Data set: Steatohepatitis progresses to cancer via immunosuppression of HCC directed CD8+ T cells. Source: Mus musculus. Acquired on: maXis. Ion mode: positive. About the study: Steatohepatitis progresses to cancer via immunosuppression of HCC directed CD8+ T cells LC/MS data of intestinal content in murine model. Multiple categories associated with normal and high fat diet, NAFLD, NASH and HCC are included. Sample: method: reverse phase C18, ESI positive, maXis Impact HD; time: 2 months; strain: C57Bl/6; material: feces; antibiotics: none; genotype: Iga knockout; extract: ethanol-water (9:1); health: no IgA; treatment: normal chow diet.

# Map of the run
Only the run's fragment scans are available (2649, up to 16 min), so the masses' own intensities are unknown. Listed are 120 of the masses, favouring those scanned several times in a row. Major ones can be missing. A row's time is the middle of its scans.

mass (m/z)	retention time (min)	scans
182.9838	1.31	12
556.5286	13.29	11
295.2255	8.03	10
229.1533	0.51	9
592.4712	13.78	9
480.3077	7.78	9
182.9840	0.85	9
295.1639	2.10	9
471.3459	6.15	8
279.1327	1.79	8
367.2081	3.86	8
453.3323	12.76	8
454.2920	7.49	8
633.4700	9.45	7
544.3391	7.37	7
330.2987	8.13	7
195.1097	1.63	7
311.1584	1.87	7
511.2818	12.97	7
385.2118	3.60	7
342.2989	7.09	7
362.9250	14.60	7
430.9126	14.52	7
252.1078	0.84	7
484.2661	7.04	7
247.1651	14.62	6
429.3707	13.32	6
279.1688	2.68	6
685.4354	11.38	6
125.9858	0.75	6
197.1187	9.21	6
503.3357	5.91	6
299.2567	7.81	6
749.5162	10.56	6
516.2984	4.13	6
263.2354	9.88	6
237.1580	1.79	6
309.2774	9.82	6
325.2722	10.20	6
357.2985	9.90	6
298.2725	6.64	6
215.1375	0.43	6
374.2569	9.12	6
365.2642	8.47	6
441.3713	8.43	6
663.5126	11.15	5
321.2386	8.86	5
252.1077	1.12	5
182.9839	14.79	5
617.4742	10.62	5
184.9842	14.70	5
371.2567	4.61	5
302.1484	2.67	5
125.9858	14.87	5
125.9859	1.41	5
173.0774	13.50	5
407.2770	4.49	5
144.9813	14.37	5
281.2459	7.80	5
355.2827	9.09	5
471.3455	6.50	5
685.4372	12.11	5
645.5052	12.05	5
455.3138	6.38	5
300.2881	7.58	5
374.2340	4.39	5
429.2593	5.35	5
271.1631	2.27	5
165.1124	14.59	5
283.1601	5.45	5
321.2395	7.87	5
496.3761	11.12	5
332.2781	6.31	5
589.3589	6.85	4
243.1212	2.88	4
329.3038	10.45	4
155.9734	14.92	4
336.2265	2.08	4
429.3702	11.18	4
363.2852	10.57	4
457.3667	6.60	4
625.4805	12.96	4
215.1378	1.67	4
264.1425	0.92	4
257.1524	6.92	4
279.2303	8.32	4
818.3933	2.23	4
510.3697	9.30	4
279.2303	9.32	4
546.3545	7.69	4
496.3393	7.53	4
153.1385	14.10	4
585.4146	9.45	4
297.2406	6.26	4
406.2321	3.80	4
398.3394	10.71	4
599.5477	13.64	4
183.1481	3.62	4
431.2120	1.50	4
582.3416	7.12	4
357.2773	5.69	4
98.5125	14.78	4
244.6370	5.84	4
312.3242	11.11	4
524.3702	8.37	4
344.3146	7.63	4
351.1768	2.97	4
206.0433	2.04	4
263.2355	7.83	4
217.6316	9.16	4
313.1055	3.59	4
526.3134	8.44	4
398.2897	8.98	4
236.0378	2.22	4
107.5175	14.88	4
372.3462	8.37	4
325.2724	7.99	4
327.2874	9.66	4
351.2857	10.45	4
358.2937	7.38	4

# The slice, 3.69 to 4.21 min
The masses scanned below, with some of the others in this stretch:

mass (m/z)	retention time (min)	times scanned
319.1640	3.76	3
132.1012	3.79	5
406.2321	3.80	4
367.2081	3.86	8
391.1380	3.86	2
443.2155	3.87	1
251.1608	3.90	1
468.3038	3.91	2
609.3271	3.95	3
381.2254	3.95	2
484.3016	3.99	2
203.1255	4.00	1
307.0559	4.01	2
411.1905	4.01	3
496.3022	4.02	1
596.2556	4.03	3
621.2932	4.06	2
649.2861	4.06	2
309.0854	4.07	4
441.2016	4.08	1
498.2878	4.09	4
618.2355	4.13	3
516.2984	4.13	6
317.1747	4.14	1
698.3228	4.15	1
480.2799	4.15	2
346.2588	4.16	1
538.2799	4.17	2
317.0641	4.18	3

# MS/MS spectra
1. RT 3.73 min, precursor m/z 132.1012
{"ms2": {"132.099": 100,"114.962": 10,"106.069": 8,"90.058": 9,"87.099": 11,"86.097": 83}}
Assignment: Mass differences fit CH2O2 to 86.097. Fragments with one fitting formula: 86.097 C5H12N+. Possible markers: 86.097 (leucine or isoleucine immonium). Formula candidates: C6H14NO2+ 0.17. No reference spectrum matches.

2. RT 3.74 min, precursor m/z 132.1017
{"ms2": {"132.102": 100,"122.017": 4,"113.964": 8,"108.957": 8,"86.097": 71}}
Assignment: Tentatively Leucine, CC(C)CC(N)C(=O)O or a related isomer (C6H13NO2, [M+H]+).
Annotated peaks:
86.097: C5H12N+ loss of CH2O2
132.102: C6H14NO2+ (precursor)

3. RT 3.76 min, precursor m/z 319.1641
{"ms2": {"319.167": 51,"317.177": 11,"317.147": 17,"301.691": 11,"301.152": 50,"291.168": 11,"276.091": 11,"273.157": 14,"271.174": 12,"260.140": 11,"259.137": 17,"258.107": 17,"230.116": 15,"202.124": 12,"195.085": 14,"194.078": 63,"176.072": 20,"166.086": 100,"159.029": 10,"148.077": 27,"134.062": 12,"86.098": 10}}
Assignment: Mass differences fit H2O to 301.152, CO to 291.168, CH2O2 to 273.157. Formula: undetermined. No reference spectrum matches.

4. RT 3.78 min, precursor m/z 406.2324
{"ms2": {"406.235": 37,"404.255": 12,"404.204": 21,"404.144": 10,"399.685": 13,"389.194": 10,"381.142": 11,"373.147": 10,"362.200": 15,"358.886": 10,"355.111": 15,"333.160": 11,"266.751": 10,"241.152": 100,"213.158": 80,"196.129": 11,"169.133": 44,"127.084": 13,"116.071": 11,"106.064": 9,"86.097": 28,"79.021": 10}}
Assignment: Tentative composition C21H32N3O5+.
Annotated peaks:
86.097: C5H12N+
106.064: C7H8N+
116.071: C5H10NO2+
169.133: C9H17N2O+
196.129: C6H18N3O4+
213.158: C11H21N2O2+
241.152: C12H21N2O3+
406.235: C21H32N3O5+ (precursor)

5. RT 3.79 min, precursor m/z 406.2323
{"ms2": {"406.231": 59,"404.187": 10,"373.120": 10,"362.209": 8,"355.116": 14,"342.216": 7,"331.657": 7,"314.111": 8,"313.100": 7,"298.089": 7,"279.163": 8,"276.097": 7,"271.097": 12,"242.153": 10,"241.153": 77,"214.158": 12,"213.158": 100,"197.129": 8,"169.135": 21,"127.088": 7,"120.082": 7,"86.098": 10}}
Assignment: Tentative composition C21H32N3O5+.
Annotated peaks:
86.098: C5H12N+
120.082: C8H10N+
197.129: C10H17N2O2+
213.158: C11H21N2O2+
214.158: C15H20N+
241.153: C12H21N2O3+
242.153: C16H20NO+
276.097: C13H14N3O4+
342.216: C20H28N3O2+ loss of CH2O2 + H2O
362.209: C19H28N3O4+ loss of C2H4O
406.231: C21H32N3O5+ (precursor)

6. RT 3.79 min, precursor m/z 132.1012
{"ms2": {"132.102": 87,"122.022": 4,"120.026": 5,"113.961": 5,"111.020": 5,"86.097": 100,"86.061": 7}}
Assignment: Tentatively Leucine, CC(C)CC(N)C(=O)O or a related isomer (C6H13NO2, [M+H]+).
Annotated peaks:
86.061: C4H8NO+ loss of C2H6O
86.097: C5H12N+ loss of CH2O2
132.102: C6H14NO2+ (precursor)

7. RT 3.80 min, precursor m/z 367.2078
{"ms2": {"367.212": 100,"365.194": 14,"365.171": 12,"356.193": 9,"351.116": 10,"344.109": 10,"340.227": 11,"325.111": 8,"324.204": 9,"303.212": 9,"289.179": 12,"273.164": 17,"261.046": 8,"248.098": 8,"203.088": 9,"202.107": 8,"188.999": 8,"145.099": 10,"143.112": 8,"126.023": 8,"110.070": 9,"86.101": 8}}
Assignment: Tentative composition C20H31O6+. A better scan would help confirm this.

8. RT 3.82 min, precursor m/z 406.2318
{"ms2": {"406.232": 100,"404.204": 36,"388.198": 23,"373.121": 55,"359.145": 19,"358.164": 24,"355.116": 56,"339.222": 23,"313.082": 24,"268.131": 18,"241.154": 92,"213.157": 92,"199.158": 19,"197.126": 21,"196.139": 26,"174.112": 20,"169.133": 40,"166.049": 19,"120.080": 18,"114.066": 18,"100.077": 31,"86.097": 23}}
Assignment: Tentative composition C21H32N3O5+.
Annotated peaks:
86.097: C5H12N+
114.066: C4H8N3O+
120.080: C8H10N+
166.049: C8H8NO3+
169.133: C9H17N2O+
174.112: C8H16NO3+
197.126: C10H17N2O2+
213.157: C11H21N2O2+
241.154: C12H21N2O3+
406.232: C21H32N3O5+ (precursor)

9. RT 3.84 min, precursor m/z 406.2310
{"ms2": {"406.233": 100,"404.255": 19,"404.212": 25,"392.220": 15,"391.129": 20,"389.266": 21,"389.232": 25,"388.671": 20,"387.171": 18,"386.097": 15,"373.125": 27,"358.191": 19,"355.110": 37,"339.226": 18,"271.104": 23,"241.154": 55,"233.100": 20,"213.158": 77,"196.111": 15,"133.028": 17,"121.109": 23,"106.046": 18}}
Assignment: Tentative composition C21H32N3O5+. A better scan would help confirm this.

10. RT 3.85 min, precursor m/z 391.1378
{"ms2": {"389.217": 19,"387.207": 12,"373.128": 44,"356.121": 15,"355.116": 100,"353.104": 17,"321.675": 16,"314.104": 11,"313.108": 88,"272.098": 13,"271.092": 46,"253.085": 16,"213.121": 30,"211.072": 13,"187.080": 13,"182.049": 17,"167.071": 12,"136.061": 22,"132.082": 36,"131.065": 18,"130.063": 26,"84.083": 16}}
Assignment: Tentative composition C20H23O8+.
Annotated peaks:
167.071: C9H11O3+
253.085: C16H13O3+
271.092: C16H15O4+
313.108: C18H17O5+ loss of C2H6O3
355.116: C20H19O6+ loss of 2 H2O
373.128: C20H21O7+ loss of H2O

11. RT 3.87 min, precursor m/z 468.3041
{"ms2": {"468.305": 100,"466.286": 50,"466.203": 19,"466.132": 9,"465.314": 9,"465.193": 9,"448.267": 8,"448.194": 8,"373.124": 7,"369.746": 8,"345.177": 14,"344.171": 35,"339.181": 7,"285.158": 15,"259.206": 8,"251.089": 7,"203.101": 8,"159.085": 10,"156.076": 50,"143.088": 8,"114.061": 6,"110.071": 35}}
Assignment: Tentative composition C24H42N3O6+. A better scan would help confirm this.

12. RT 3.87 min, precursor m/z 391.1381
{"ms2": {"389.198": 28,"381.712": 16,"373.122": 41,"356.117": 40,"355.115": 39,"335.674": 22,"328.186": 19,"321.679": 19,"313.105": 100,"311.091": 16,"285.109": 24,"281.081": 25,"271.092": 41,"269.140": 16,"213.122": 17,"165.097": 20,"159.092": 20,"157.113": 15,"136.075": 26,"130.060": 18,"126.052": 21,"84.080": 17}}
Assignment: Mass differences fit 2 H2O to 355.115. Fragments with one fitting formula: 84.080 C5H10N+. Possible markers: 84.080 (lysine or pipecolate immonium). Formula: undetermined. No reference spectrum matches.

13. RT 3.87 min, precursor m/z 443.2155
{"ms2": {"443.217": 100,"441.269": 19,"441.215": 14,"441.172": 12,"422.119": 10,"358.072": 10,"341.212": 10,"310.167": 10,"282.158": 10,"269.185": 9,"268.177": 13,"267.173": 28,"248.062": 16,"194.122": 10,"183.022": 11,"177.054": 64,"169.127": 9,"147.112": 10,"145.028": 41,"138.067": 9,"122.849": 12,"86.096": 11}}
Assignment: Tentative composition C24H31N2O6+. A better scan would help confirm this.
Annotated peaks:
86.096: C5H12N+
145.028: C9H5O2+
147.112: C6H15N2O2+
177.054: C10H9O3+
267.173: C19H23O+
269.185: C14H25N2O3+
341.212: C22H29O3+
443.217: C24H31N2O6+ (precursor)

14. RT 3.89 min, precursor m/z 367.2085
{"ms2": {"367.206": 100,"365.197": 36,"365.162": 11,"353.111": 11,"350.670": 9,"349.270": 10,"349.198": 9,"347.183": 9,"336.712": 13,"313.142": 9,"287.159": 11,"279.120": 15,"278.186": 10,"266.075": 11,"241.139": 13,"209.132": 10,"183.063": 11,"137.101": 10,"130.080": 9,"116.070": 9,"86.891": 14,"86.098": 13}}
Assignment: Mass differences fit H2O to 349.198. Fragments with one fitting formula: 116.070 C5H10NO2+, 86.098 C5H12N+. Possible markers: 86.098 (leucine or isoleucine immonium). Formula: undetermined. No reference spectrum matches.

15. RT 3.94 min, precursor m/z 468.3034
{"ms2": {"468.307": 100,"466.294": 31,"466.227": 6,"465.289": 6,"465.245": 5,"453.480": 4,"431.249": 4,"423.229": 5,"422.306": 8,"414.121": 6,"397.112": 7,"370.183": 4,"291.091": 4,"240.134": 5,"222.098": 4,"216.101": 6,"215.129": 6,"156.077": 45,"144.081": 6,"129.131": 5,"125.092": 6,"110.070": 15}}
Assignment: Tentative composition C24H42N3O6+. A better scan would help confirm this.

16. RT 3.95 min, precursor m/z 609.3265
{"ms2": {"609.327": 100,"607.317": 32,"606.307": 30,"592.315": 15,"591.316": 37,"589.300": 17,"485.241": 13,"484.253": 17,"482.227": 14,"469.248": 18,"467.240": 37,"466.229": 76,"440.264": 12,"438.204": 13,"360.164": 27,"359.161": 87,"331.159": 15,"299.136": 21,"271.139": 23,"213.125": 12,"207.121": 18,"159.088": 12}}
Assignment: Likely formula C33H44N4O7 ([M+H]+, ion C33H45N4O7+). A better scan would help confirm this.
Annotated peaks:
213.125: C15H17O+
271.139: C11H19N4O4+
299.136: C17H19N2O3+
331.159: C13H23N4O6+
438.204: C24H28N3O5+
466.229: C26H32N3O5+
467.240: C28H35O6+
469.248: C30H33N2O3+
591.316: C33H43N4O6+ loss of H2O
609.327: C33H45N4O7+ (precursor)

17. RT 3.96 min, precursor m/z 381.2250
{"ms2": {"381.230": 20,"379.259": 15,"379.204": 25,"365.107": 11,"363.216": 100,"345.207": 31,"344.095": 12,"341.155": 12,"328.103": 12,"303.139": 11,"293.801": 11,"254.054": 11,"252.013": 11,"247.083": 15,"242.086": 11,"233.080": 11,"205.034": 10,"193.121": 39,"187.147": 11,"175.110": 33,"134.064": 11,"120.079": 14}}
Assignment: Mass differences fit H2O to 363.216. Formula candidates: C21H33O6+ 0.71; C22H29N4O2+ 0.13. The first would be C21H32O6 as [M+H]+. Assuming C21H33O6+: peaks explained: 363.216 C21H31O5+, 345.207 C21H29O4+, 193.121 C12H17O2+, 187.147 C14H19+, 175.110 C12H15O+. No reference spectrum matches.

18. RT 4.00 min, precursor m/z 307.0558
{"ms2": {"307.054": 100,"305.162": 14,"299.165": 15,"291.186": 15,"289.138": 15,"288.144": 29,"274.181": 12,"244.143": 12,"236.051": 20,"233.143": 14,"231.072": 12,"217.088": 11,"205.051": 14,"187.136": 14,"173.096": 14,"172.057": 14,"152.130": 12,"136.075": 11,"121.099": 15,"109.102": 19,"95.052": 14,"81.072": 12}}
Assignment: Ion formula C16H12NaO5+; adduct and structure open. Another ion of the same compound would help confirm this. Much of the strong signal is not assigned to this ion.

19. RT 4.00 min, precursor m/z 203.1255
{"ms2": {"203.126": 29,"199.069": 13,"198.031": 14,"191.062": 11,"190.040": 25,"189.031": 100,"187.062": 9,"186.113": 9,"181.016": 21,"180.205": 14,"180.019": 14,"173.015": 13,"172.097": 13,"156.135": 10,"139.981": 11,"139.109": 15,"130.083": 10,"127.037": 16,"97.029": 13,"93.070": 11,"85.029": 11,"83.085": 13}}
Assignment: Mass differences fit CH2O2 + H2O to 139.109. Fragments with one fitting formula: 83.085 C6H11+. Formula: undetermined. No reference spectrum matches.

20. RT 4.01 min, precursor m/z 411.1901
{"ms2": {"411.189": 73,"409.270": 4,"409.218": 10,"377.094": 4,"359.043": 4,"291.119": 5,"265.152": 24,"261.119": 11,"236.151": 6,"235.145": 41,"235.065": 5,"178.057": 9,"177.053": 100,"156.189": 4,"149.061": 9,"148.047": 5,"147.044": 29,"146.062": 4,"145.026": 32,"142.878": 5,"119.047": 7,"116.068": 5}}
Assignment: [M+H]+ of C23H26N2O5; best candidate, uncertain: COc1cc(C=CC(=O)NCCCCNC(=O)C=Cc2ccc(O)cc2)ccc1O.
Ranked candidates for C23H26N2O5 [M+H]+:
0.69 COc1cc(C=CC(=O)NCCCCNC(=O)C=Cc2ccc(O)cc2)ccc1O
0.04 Coumaroyl feruloylputrescine, COc1cc(C=CC(=O)N(CCCCN)C(=O)C=Cc2ccc(O)cc2)ccc1O
0.27 something else
Annotated peaks:
145.026: C9H5O2+
147.044: C9H7O2+
177.053: C10H9O3+
235.145: C18H19+
261.119: C14H17N2O3+
265.152: C14H21N2O3+
291.119: C16H19O5+
411.189: C23H27N2O5+ (precursor)

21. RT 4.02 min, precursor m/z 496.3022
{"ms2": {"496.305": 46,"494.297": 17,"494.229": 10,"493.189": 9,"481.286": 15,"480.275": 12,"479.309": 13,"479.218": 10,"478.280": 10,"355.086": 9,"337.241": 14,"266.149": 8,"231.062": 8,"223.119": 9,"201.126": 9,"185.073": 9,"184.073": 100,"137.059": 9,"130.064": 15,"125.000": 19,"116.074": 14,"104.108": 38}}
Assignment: Tentatively the lipid PC 15:0 (C23H46NO8P, [M+H]+). A better scan would help confirm this.
Annotated peaks:
104.108: C5H14NO+
125.000: C2H6O4P+
130.064: C9H8N+
137.059: C8H9O2+
201.126: C14H17O+
266.149: C11H25NO4P+
496.305: C23H47NO8P+ (precursor)

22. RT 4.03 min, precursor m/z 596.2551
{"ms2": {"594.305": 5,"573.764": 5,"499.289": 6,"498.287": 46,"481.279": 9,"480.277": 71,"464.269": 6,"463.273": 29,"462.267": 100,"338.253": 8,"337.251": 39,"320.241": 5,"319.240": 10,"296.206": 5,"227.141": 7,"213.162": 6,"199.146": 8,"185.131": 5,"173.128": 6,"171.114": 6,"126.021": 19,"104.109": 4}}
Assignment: Tentatively 3-Sulfocholyltaurine, CC(CCC(=O)NCCS(=O)(=O)O)C1CCC2C3C(O)CC4CC(OS(=O)(=O)O)CCC4(C)C3CC(O)C12C or a related isomer (C26H45NO10S2, [M+H]+).
Ranked candidates for C26H45NO10S2 [M+H]+:
0.32 3-Sulfocholyltaurine, CC(CCC(=O)NCCS(=O)(=O)O)C1CCC2C3C(O)CC4CC(OS(=O)(=O)O)CCC4(C)C3CC(O)C12C
0.07 CC(CCC(=O)NCCS(=O)(=O)O)C1CCC2C3C(OS(=O)(=O)O)CC4CC(O)CCC4(C)C3CC(O)C12C
0.03 CC(CCC(=O)NCCS(=O)(=O)O)C1CCC2C3C(OS(=O)(=O)O)C(O)C4CC(O)CCC4(C)C3CCC12C
0.58 something else
Annotated peaks:
126.021: C2H8NO3S+
185.131: C14H17+
199.146: C15H19+
213.162: C16H21+
227.141: C16H19O+
319.240: C24H31+
498.287: C26H44NO6S+ loss of H2O4S

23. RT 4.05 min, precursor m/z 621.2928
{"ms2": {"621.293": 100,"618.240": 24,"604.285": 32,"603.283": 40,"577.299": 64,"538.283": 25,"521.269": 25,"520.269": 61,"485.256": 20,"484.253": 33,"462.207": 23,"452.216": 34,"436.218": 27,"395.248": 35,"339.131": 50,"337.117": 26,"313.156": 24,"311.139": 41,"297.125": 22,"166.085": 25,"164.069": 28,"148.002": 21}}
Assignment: Likely formula C33H40N4O8 ([M+H]+, ion C33H41N4O8+). A better scan would help confirm this.
Annotated peaks:
164.069: C9H10NO2+
166.085: C9H12NO2+
337.117: C19H17N2O4+
436.218: C25H30N3O4+
520.269: C31H38NO6+
521.269: C29H37N4O5+
538.283: C30H40N3O6+ loss of C3HNO2
577.299: C32H41N4O6+ loss of CO2
603.283: C33H39N4O7+ loss of H2O
621.293: C33H41N4O8+ (precursor)

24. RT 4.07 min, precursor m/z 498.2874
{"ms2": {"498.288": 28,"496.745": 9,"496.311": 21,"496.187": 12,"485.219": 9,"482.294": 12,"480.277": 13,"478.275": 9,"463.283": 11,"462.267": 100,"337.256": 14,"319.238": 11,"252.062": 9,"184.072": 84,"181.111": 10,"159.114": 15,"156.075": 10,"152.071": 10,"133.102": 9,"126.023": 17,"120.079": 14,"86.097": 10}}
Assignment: Mass differences fit H2O to 480.277, 2 H2O to 462.267. Fragments with one fitting formula: 86.097 C5H12N+. Formula: undetermined. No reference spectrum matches.

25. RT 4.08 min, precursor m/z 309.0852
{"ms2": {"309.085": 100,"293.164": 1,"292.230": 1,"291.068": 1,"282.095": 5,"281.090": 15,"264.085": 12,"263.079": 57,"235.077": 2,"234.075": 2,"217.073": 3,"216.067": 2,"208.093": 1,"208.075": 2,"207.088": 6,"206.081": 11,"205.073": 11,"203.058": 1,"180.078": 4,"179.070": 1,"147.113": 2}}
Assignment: [M+H]+ of C17H12N2O4, probably Flazin, O=C(O)c1cc2c([nH]c3ccccc32)c(-c2ccc(CO)o2)n1.
Ranked candidates for C17H12N2O4 [M+H]+:
0.79 Flazin, O=C(O)c1cc2c([nH]c3ccccc32)c(-c2ccc(CO)o2)n1
0.21 something else
Annotated peaks:
180.078: C13H10N+
205.073: C14H9N2+
217.073: C15H9N2+ loss of C2H4O4
263.079: C16H11N2O2+ loss of CH2O2
281.090: C16H13N2O3+ loss of CO
309.085: C17H13N2O4+ (precursor)

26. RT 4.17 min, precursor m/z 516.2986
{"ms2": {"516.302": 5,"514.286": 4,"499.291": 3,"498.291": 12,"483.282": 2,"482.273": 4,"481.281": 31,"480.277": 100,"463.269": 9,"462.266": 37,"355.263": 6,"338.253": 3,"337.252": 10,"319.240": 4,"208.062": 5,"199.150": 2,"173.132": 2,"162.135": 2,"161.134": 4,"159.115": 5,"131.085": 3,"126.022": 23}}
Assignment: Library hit: taurohyocholic acid; C26H45NO7S; [M+H]+; CC(CCC(=O)NCCS(=O)(=O)O)C1CCC2C3C(O)C(O)C4CC(O)CCC4(C)C3CCC12C.
Annotated peaks:
126.022: C2H8NO3S+
319.240: C24H31+
462.266: C26H40NO4S+ loss of 3 H2O
480.277: C26H42NO5S+ loss of 2 H2O
498.291: C26H44NO6S+ loss of H2O
516.302: C26H46NO7S+ (precursor)

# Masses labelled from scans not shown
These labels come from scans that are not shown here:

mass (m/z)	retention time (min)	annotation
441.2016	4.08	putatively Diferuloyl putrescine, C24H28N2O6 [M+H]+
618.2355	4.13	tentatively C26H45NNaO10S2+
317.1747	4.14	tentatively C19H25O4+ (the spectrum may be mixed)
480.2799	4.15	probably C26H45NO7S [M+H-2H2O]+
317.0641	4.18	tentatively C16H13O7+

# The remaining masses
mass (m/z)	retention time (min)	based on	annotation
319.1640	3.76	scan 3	unassigned
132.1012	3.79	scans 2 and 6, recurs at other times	tentatively Leucine or an isomer, C6H13NO2 [M+H]+ (perhaps background, or a peak's tail)
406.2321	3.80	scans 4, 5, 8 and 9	tentatively C21H32N3O5+
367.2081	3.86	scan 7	tentatively C20H31O6+
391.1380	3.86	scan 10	tentatively C20H23O8+
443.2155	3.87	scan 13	tentatively C24H31N2O6+
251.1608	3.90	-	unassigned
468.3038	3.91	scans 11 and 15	tentatively C24H42N3O6+
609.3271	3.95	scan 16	probably C33H44N4O7 [M+H]+
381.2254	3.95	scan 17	unassigned
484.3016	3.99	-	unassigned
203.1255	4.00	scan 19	unassigned
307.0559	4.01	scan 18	probably C16H12NaO5+ (the spectrum may be mixed)
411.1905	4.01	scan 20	tentatively COc1cc(C=CC(=O)NCCCCNC(=O)C=Cc2ccc(O)cc2)ccc1O, C23H26N2O5 [M+H]+
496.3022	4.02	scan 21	tentatively PC 15:0, C23H46NO8P [M+H]+
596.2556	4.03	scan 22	tentatively 3-Sulfocholyltaurine or an isomer, C26H45NO10S2 [M+H]+
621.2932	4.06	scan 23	probably C33H40N4O8 [M+H]+
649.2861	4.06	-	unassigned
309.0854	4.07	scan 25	likely Flazin, C17H12N2O4 [M+H]+
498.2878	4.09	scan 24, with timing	probably [M+H-H2O]+ of the molecule that gives 516.2984 (putatively taurohyocholic acid)
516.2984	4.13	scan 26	putatively taurohyocholic acid, C26H45NO7S [M+H]+
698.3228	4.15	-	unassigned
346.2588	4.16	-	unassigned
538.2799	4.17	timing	probably [M+Na]+ of the molecule that gives 516.2984 (putatively taurohyocholic acid)

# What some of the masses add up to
- At 4.13 min, 3 masses probably come from one molecule, putatively taurohyocholic acid (C26H45NO7S): 516.2984 [M+H]+, 538.2799 [M+Na]+ and 498.2878 [M+H-H2O]+.